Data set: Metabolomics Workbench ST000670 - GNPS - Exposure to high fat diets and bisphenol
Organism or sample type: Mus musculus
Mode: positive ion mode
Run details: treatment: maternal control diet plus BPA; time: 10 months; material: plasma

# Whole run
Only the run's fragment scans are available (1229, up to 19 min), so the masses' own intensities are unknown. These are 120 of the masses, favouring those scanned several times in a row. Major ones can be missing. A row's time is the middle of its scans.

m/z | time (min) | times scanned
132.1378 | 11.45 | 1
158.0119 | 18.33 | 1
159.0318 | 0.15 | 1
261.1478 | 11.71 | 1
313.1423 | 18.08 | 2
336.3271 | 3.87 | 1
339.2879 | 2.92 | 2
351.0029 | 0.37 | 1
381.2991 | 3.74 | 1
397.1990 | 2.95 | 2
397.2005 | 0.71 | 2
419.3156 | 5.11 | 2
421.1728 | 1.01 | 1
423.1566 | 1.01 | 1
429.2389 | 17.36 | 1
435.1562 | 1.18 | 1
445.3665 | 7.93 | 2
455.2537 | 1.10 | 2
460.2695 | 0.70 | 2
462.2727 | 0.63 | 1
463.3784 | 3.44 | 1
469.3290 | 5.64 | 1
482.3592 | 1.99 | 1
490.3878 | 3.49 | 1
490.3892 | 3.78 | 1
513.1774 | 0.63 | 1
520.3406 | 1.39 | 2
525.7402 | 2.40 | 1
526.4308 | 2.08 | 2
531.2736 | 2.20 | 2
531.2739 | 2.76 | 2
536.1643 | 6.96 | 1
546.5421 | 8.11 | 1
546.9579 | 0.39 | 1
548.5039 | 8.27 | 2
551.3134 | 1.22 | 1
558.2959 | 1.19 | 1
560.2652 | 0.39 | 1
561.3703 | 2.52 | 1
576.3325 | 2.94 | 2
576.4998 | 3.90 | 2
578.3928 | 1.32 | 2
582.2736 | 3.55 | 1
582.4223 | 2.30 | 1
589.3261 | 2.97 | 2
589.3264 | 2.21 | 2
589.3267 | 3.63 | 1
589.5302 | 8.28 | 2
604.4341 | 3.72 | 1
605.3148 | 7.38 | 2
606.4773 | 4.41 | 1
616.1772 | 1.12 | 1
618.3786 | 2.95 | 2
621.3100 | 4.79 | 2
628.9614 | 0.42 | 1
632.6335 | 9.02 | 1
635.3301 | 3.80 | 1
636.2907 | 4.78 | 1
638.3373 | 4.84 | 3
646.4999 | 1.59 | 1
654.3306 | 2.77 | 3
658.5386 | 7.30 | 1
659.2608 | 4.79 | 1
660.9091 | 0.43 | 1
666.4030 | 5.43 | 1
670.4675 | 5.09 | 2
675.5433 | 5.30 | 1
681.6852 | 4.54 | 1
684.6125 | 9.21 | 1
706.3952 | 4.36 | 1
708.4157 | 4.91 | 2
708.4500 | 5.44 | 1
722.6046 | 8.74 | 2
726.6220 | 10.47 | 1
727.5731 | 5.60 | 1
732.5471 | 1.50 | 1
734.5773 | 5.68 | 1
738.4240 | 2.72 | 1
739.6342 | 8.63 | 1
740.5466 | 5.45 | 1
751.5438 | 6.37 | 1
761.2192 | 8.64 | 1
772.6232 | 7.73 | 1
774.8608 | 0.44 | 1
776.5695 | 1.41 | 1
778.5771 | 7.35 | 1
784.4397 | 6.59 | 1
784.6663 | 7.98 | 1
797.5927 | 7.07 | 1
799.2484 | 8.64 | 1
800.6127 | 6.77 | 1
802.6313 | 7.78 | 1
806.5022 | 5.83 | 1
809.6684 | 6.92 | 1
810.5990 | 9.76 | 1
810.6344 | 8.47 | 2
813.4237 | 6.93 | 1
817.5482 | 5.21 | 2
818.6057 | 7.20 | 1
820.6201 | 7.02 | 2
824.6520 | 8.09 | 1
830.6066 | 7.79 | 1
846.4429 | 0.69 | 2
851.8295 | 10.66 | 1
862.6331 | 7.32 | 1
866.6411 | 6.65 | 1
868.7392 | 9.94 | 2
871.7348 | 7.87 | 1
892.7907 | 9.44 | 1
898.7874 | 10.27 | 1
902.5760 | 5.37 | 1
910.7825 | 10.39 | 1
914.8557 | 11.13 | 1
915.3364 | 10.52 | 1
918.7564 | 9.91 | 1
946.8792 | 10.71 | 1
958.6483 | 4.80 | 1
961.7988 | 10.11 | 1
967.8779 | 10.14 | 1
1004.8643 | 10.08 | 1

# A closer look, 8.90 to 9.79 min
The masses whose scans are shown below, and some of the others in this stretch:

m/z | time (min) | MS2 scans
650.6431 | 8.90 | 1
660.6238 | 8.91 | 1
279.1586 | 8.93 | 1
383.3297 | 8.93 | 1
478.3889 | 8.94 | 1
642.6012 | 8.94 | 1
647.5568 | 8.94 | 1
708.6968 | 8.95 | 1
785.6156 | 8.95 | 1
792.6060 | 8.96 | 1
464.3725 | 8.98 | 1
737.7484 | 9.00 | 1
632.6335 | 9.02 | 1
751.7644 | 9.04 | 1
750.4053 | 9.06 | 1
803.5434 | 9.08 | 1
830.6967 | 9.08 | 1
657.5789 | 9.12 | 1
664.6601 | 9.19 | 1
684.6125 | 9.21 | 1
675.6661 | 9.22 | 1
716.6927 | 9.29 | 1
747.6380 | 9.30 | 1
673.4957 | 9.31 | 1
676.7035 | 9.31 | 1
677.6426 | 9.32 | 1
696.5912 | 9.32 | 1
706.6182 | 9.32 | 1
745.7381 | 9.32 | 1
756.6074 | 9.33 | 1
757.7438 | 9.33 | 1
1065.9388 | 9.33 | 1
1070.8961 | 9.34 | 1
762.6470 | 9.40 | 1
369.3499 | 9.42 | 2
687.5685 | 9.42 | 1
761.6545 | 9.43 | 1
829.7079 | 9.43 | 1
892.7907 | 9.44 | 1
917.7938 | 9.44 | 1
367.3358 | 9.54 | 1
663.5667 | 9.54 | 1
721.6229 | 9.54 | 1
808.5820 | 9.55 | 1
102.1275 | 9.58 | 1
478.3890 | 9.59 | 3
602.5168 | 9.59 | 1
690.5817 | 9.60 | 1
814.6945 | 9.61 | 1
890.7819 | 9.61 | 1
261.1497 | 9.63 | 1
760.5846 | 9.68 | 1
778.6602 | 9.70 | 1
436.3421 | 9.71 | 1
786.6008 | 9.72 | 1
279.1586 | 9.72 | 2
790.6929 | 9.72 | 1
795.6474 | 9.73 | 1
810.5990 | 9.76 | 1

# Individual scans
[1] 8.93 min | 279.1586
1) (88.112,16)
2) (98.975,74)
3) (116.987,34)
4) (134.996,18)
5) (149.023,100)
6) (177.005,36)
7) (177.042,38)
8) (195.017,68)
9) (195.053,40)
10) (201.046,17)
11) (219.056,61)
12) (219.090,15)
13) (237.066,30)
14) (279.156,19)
C16H23O4+; most likely C16H22O4 as [M+H]+. No structure assigned. Much of the strong signal is not assigned to this ion.

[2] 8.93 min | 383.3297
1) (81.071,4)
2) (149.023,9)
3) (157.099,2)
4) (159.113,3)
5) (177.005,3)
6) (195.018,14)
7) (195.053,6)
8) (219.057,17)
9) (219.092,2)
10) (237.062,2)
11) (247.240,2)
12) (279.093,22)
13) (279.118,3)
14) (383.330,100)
Best ion formula, uncertain: C27H43O+. The call may need more than this one scan.

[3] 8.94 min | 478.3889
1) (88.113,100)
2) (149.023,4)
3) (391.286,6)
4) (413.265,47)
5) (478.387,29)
Best ion formula, uncertain: C29H52NO4+. The call may need more than this one scan.
Peak assignments: 478.387 precursor | 391.286 C24H39O4+ | 88.113 C5H14N+

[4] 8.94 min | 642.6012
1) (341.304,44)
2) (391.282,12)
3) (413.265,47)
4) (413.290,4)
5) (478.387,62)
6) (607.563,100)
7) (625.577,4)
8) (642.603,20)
Fragments are those of a diacylglycerol. Mass fits DG 18:0_18:0, C39H76O5, as [M+NH4]+. The spectrum gives chain length, not branching or attachment site.
Peak assignments: 642.603 precursor | 607.563 C39H75O4+ | 341.304 C21H41O3+

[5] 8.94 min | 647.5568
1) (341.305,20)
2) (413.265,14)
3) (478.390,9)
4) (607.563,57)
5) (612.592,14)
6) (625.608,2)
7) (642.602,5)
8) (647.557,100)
Comes out with scan 4, and the two masses fit one molecule, C39H76O5, as [M+NH4]+ there and [M+Na]+ here. That would make the ion C39H76NaO5+.
Peak assignments: 647.557 precursor | 341.305 C21H41O3+

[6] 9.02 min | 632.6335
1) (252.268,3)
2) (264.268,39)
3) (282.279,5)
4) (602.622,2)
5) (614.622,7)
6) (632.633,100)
Composition C42H82NO2+; not identified further. Class: Sphingolipids.
Peak assignments: 632.633 precursor | 614.622 C42H80NO+ | 282.279 C18H36NO+ | 264.268 C18H34N+ | 252.268 C17H34N+

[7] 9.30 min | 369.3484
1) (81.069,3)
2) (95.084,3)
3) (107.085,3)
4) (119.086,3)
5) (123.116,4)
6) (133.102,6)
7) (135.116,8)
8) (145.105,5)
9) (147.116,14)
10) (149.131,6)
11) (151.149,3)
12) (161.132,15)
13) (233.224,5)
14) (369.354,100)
Small ions: 161.132 C12H17+, 147.116 C11H15+, 135.116 C10H15+, 107.085 C8H11+, 81.069 C6H9+. Candidate ion formulas, none certain: C22H45N2O2+, score 0.22.

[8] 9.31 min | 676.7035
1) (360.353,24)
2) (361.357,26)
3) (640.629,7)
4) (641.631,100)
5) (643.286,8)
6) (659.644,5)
Likely inorganic or metal-containing ion.

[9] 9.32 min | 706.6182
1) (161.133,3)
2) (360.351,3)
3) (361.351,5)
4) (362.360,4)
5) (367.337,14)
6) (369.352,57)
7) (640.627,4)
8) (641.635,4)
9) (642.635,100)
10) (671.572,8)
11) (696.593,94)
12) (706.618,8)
Best ion formula, uncertain: C47H80NO3+. Another ion of the same compound would help confirm this. Much of the strong signal is not assigned to this ion.

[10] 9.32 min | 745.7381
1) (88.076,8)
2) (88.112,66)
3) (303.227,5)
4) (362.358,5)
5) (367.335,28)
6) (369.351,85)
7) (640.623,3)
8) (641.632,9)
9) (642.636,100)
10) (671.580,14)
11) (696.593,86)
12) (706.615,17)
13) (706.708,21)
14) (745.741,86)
Small ions: 88.112 C5H14N+, 88.076 C4H10NO+.

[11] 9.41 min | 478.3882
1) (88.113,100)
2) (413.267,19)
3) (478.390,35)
Best ion formula, uncertain: C29H52NO4+. This scan alone may not settle the call.

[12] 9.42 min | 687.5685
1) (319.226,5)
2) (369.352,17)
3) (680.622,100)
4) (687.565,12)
Likely inorganic or metal-containing ion.

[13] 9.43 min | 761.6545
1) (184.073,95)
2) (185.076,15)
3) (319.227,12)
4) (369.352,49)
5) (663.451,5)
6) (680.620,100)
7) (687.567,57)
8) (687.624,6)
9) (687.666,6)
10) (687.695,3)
[M+H]+ of SM 38:0;O2, C43H89N2O6P (rule-based lipid annotation).
Peak assignments: 687.567 C40H80O6P+ | 369.352 C27H45+ | 319.227 C20H31O3+ | 184.073 C5H15NO4P+

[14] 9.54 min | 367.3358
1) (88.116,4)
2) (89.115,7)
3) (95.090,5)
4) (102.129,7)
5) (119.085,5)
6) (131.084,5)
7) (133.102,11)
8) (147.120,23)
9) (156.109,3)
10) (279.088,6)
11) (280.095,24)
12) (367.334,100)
Best ion formula, uncertain: C27H43+. This scan alone may not settle the call.

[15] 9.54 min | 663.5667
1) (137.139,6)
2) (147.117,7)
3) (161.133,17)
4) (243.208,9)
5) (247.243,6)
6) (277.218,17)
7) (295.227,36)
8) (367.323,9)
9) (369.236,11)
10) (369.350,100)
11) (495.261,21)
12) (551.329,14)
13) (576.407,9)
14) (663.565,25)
Small ions: 161.133 C12H17+, 147.117 C11H15+.

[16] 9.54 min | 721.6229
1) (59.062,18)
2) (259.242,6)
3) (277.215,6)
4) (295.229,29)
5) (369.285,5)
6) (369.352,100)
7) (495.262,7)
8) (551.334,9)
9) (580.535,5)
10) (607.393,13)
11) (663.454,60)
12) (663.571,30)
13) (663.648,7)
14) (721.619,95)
Best ion formula, uncertain: C47H81N2O3+. Another ion of the same compound would help confirm this.
Peak assignments: 721.619 precursor | 663.571 C45H75O3+ | 369.352 C27H45+ | 295.229 C21H29N+• | 277.215 C18H29O2+ | 259.242 C19H31+

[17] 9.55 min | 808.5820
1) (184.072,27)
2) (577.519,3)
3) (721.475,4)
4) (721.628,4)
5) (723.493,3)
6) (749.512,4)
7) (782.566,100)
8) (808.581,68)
Probably PC 36:2, C44H84NO8P, as [M+Na]+.

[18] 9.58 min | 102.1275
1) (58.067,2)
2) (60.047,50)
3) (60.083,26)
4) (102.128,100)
Best ion formula, uncertain: C6H16N+.

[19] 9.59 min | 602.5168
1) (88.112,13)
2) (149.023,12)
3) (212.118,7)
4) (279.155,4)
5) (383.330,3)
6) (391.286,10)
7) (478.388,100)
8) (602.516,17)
Candidate ion formulas, none certain: C38H68NO4+, score 0.66. Assuming C38H68NO4+: fragments: 478.388 C29H52NO4+, 391.286 C24H39O4+, 149.023 C8H5O3+.

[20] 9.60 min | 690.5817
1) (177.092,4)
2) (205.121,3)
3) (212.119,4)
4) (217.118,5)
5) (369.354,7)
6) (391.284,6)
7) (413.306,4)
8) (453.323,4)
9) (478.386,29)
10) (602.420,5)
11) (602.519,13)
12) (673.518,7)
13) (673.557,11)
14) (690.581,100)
Precursor loses NH3 to 673.557.

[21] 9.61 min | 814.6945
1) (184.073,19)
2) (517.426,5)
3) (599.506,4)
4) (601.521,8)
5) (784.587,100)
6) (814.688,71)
Composition C51H92NO6+; not identified further. This scan alone may not settle the call.

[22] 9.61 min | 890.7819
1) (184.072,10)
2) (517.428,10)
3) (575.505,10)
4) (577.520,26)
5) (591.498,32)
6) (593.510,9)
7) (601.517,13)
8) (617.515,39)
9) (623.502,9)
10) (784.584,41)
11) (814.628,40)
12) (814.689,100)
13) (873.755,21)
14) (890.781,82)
Best ion formula, uncertain: C55H104NO7+.

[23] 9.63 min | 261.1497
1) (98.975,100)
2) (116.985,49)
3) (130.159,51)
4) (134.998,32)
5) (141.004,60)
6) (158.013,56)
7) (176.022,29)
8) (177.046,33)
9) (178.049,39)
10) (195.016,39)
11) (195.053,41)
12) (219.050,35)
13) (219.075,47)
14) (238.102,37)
Best ion formula, uncertain: C16H21O3+. Another ion of the same compound would help confirm this. Much of the strong signal is not assigned to this ion.

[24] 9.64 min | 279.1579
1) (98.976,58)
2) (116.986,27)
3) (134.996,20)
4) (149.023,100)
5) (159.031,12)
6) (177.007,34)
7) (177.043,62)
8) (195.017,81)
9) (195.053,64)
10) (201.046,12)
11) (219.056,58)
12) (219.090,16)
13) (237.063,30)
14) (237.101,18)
C16H23O4+; most likely C16H22O4 as [M+H]+. No structure assigned. Much of the strong signal is not assigned to this ion.

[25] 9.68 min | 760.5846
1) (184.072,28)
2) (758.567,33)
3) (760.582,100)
Composition C42H83NO8P+; not identified further.

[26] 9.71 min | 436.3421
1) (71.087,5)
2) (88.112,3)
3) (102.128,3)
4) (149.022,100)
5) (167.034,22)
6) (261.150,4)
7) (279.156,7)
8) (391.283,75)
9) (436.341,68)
Composition C26H46NO4+; not identified further. This scan alone may not settle the call.

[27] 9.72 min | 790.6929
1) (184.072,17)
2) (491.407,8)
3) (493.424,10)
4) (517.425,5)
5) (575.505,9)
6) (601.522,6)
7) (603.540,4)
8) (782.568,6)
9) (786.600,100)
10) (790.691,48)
Composition C49H92NO6+; not identified further. Much of the strong signal is not assigned to this ion.

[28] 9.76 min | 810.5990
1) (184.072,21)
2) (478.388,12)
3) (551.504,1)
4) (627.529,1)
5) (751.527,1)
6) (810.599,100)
Lipid PC 38:4 (C46H84NO8P, [M+H]+); chains and positions are not fixed.
Peak assignments: 810.599 precursor | 751.527 C43H76O8P+ | 551.504 C35H67O4+ | 478.388 C29H52NO4+ | 184.072 C5H15NO4P+

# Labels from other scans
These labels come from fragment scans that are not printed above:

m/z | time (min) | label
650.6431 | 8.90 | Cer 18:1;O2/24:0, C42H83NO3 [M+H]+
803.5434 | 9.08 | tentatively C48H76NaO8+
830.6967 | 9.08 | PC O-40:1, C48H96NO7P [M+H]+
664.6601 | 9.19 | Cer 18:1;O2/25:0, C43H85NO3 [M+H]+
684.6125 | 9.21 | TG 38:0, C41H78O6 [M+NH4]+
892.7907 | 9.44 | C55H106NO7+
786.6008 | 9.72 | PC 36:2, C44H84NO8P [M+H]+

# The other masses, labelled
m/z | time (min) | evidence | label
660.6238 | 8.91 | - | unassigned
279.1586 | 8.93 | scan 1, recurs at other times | probably C16H22O4 [M+H]+ (the spectrum may be mixed) (perhaps background, or a peak's tail)
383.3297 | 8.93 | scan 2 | tentatively C27H43O+
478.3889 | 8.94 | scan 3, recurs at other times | tentatively C29H52NO4+ (perhaps background, or a peak's tail)
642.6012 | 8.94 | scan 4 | DG 18:0_18:0, C39H76O5 [M+NH4]+
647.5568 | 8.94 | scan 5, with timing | probably [M+Na]+ of the molecule that gives 642.6012 (DG 18:0_18:0)
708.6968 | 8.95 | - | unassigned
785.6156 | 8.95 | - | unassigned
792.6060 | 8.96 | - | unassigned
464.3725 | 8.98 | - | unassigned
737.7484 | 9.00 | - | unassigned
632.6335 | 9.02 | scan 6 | C42H82NO2+
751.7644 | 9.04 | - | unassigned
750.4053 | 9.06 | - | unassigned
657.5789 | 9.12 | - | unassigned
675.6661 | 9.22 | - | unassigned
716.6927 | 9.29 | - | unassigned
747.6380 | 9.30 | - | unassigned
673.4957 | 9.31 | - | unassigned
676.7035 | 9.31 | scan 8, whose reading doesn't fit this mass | unassigned
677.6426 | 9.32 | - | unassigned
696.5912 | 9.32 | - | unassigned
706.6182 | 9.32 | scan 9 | tentatively C47H80NO3+ (the spectrum may be mixed)
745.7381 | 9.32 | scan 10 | unassigned
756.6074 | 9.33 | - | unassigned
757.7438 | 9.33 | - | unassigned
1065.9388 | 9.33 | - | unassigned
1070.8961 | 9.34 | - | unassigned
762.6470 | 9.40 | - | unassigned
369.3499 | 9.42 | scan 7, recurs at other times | unassigned (perhaps background, or a peak's tail)
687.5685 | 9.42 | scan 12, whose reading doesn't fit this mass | unassigned
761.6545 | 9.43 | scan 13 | SM 38:0;O2, C43H89N2O6P [M+H]+
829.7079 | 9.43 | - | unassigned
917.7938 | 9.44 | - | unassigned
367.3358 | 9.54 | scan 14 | tentatively C27H43+
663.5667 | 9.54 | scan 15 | unassigned
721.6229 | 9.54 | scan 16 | tentatively C47H81N2O3+
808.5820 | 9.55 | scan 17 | likely PC 36:2, C44H84NO8P [M+Na]+
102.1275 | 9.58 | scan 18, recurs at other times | tentatively C6H16N+ (perhaps background, or a peak's tail)
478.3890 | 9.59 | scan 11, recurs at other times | tentatively C29H52NO4+ (perhaps background, or a peak's tail)
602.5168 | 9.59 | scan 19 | unassigned
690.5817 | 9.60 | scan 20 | unassigned
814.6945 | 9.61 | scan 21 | probably C51H92NO6+
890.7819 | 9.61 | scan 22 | tentatively C55H104NO7+
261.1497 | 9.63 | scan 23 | tentatively C16H21O3+ (the spectrum may be mixed)
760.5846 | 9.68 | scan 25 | probably C42H83NO8P+
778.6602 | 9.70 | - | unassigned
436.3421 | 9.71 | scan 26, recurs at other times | probably C26H46NO4+ (perhaps background, or a peak's tail)
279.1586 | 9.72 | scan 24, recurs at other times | probably C16H22O4 [M+H]+ (the spectrum may be mixed) (perhaps background, or a peak's tail)
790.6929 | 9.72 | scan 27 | probably C49H92NO6+ (the spectrum may be mixed)
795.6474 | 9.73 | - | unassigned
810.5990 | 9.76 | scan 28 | PC 38:4, C46H84NO8P [M+H]+

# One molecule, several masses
- At 8.94 min, 2 masses probably come from one molecule, DG 18:0_18:0 (C39H76O5): 642.6012 [M+NH4]+ and 647.5568 [M+Na]+.